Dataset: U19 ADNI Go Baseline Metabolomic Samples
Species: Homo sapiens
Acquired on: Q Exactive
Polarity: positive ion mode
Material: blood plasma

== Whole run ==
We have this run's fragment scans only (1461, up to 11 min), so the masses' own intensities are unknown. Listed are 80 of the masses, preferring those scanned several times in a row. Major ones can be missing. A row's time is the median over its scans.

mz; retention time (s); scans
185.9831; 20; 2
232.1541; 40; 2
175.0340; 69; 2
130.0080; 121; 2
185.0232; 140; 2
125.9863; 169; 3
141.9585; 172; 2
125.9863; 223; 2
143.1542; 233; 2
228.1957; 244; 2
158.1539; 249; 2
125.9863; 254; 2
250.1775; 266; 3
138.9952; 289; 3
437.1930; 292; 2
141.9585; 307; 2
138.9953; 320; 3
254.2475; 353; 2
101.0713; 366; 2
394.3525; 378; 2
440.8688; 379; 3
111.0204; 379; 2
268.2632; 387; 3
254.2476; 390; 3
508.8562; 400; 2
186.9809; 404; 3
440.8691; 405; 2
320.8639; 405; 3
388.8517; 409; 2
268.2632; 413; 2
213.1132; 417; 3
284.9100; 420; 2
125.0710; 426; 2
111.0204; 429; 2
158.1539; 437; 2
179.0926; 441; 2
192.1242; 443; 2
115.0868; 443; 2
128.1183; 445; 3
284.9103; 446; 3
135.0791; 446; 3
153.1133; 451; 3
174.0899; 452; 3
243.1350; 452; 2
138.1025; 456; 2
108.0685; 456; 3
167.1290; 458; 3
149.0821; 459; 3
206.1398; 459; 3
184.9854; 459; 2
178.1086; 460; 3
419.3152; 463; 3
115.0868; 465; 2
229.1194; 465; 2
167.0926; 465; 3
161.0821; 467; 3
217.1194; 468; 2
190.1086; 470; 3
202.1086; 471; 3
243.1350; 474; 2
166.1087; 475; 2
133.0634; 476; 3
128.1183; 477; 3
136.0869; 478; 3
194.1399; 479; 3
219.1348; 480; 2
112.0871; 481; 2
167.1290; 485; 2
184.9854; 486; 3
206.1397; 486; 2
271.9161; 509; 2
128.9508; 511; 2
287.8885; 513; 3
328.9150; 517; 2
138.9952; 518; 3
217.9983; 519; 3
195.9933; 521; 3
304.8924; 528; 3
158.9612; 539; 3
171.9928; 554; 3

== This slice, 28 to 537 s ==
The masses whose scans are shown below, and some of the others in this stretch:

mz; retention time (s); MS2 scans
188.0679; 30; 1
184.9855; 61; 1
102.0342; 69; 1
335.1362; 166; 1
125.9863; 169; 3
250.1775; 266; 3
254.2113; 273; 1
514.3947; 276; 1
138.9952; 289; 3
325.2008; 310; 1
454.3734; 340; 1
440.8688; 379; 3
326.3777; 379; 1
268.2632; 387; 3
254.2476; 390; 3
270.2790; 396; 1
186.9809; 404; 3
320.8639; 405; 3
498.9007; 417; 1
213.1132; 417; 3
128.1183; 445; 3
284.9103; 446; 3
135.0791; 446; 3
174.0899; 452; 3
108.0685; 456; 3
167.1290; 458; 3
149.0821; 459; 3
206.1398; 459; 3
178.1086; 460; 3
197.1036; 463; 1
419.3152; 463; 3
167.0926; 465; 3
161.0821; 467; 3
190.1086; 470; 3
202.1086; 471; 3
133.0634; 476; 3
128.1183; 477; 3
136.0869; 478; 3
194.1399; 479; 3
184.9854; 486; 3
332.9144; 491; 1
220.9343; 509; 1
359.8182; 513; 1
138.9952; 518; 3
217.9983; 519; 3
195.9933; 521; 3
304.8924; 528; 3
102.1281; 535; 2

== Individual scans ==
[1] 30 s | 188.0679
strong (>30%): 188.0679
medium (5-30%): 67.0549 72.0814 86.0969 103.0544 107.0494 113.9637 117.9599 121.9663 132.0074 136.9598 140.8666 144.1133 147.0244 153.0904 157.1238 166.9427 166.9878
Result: Ion formula probably C9H11NNaO2+. A better scan would help confirm this.

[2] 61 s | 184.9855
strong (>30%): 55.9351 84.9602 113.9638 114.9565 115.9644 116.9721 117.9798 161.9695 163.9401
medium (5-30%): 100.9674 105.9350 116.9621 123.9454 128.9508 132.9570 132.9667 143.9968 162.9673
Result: Reads as inorganic or metal-containing ion. (p = 0.80)

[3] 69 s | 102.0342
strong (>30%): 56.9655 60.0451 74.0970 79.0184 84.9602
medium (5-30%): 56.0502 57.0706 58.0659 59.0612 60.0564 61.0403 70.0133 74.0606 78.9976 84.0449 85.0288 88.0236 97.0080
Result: Unknown.

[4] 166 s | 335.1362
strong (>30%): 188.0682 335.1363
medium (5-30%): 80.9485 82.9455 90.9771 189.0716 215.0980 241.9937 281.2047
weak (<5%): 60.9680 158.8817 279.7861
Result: Ion formula probably C18H20N2NaO3+. A better scan would help confirm this.

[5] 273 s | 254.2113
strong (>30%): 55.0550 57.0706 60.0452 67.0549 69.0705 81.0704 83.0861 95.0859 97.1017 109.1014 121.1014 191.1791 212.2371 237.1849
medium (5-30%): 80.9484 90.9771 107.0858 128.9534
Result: The ion is C15H28NO2+. (p = 0.99).
Annotated peaks:
  m/z 55.0550 C4H7+
  m/z 57.0706 C4H9+
  m/z 67.0549 C5H7+
  m/z 69.0705 C5H9+
  m/z 81.0704 C6H9+
  m/z 83.0861 C6H11+
  m/z 95.0859 C7H11+
  m/z 97.1017 C7H13+
  m/z 107.0858 C8H11+
  m/z 109.1014 C8H13+
  m/z 121.1014 C9H13+
  m/z 191.1791 C14H23+ loss of CH5NO2
  m/z 237.1849 C15H25O2+ loss of NH3

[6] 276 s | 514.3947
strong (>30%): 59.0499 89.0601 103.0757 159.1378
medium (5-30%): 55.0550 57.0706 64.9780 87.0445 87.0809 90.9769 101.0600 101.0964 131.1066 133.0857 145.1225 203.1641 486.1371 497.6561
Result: Ion formula probably C25H56NO9+. (p = 0.58).
Annotated peaks:
  m/z 55.0550 C4H7+
  m/z 57.0706 C4H9+
  m/z 59.0499 C3H7O+
  m/z 87.0445 C4H7O2+
  m/z 87.0809 C5H11O+
  m/z 89.0601 C4H9O2+
  m/z 101.0600 C5H9O2+
  m/z 101.0964 C6H13O+
  m/z 103.0757 C5H11O2+
  m/z 131.1066 C7H15O2+
  m/z 133.0857 C6H13O3+
  m/z 145.1225 C8H17O2+
  m/z 159.1378 C9H19O2+
  m/z 203.1641 C11H23O3+

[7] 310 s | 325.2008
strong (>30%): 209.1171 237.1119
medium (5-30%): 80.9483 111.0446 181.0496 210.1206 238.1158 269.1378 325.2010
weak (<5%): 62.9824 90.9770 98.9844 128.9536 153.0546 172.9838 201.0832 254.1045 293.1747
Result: C18H29O5+; most likely C18H28O5 as [M+H]+. No structure assigned. A better scan would help confirm this. (p = 0.78).
Annotated peaks:
  m/z 111.0446 C6H7O2+
  m/z 153.0546 C8H9O3+
  m/z 181.0496 C9H9O4+
  m/z 209.1171 C12H17O3+
  m/z 237.1119 C13H17O4+ loss of C5H12O
  m/z 269.1378 C14H21O5+ loss of C4H8
  m/z 293.1747 C17H25O4+ loss of CH4O
  m/z 325.2010 C18H29O5+ precursor

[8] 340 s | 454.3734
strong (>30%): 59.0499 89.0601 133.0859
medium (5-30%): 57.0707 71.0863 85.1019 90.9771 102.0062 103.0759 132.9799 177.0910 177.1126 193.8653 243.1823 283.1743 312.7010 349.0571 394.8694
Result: [M+NH4]+ of C23H48O7; a weak lead is CCCCCCCCCCCOCCOCCOCCOCCOCCOCCO or something close to it. (p = 0.62). Likely class: Organooxygen compounds.
Annotated peaks:
  m/z 57.0707 C4H9+
  m/z 59.0499 C3H7O+
  m/z 71.0863 C5H11+
  m/z 85.1019 C6H13+
  m/z 89.0601 C4H9O2+
  m/z 103.0759 C5H11O2+
  m/z 133.0859 C6H13O3+
  m/z 177.0910 C11H13O2+
  m/z 177.1126 C8H17O4+

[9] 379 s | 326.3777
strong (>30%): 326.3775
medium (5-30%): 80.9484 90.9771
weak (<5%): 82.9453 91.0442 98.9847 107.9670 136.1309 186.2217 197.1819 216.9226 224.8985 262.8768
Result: Ion formula probably C22H48N+.

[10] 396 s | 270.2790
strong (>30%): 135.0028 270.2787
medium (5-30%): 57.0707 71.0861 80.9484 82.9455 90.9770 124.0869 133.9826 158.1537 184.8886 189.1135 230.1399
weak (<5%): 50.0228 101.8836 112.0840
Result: The ion is C17H36NO+. A better scan would help confirm this.

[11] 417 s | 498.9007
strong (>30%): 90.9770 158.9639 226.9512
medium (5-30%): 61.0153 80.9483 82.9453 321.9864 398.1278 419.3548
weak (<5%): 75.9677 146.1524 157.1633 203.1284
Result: Reads as salt cluster ion. (p = 0.96)

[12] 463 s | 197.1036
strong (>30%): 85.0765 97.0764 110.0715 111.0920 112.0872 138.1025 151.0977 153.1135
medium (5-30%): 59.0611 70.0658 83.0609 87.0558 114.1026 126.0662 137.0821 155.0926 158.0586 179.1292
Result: Ion formula probably C8H13N4O2+. (p = 0.88).
Annotated peaks:
  m/z 59.0611 C2H7N2+
  m/z 70.0658 C4H8N+
  m/z 83.0609 C4H7N2+
  m/z 85.0765 C4H9N2+
  m/z 87.0558 C3H7N2O+
  m/z 97.0764 C5H9N2+
  m/z 110.0715 C5H8N3+ loss of C3H5NO2
  m/z 111.0920 C6H11N2+ loss of C2H2N2O2
  m/z 112.0872 C5H10N3+ loss of C3H3NO2
  m/z 114.1026 C5H12N3+ loss of C3HNO2
  m/z 126.0662 C5H8N3O+ loss of C3H5NO
  m/z 137.0821 C6H9N4+ loss of C2H4O2
  m/z 138.1025 C7H12N3+ loss of CHNO2
  m/z 151.0977 C7H11N4+ loss of CH2O2
  m/z 153.1135 C7H13N4+ loss of CO2
  m/z 155.0926 C6H11N4O+ loss of C2H2O

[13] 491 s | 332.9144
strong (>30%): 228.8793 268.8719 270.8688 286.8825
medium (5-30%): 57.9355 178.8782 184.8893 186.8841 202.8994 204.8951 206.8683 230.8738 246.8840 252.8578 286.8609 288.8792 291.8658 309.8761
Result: Reads as inorganic or metal-containing ion. (p = 0.80)

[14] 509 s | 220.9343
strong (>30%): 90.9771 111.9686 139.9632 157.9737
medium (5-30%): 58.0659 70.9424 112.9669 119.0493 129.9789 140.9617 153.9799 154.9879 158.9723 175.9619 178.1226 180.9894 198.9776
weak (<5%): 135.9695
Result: Reads as inorganic or metal-containing ion. (p = 0.80)

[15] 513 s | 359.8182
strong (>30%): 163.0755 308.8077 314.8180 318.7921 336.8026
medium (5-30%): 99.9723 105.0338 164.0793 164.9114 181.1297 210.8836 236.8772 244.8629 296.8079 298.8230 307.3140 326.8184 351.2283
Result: Reads as inorganic or metal-containing ion. (p = 0.80)

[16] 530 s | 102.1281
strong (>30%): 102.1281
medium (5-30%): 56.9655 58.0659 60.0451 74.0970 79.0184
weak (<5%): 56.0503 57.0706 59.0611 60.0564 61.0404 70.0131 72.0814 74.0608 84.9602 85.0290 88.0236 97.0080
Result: C6H16N+; most likely C6H15N as [M+H]+. No structure assigned.

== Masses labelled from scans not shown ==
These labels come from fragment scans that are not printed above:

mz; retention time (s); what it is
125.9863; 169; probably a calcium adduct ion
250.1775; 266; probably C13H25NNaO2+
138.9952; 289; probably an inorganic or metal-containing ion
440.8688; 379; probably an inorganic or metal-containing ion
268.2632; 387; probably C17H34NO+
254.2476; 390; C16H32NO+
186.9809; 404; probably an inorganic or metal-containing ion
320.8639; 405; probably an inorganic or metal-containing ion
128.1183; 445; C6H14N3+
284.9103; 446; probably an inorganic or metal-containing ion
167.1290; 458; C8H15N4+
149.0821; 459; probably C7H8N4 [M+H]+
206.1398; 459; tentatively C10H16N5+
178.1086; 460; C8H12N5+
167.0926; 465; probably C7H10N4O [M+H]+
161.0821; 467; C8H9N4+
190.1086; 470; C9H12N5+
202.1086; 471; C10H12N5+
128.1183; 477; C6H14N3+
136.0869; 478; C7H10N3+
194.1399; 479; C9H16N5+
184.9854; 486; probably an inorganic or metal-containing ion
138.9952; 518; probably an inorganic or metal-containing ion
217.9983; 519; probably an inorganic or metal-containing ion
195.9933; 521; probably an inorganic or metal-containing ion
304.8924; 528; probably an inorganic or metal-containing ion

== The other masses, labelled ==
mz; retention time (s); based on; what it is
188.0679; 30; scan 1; tentatively C9H11NNaO2+
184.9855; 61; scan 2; probably an inorganic or metal-containing ion
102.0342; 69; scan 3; unknown
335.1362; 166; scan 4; tentatively C18H20N2NaO3+
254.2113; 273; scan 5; C15H28NO2+
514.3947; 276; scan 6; tentatively C25H56NO9+
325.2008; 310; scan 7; probably C18H28O5 [M+H]+
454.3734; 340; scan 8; tentatively CCCCCCCCCCCOCCOCCOCCOCCOCCOCCO or an isomer, C23H48O7 [M+NH4]+, usually a lab contaminant
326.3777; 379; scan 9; tentatively C22H48N+
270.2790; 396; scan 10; probably C17H36NO+
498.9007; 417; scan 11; probably a salt cluster ion
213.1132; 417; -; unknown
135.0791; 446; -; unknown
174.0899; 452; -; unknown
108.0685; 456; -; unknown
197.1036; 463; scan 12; tentatively C8H13N4O2+
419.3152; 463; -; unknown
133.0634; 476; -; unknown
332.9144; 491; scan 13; probably an inorganic or metal-containing ion
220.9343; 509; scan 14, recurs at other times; probably an inorganic or metal-containing ion (perhaps background, or a peak's tail)
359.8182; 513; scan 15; probably an inorganic or metal-containing ion
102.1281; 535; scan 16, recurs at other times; probably C6H15N [M+H]+ (perhaps background, or a peak's tail)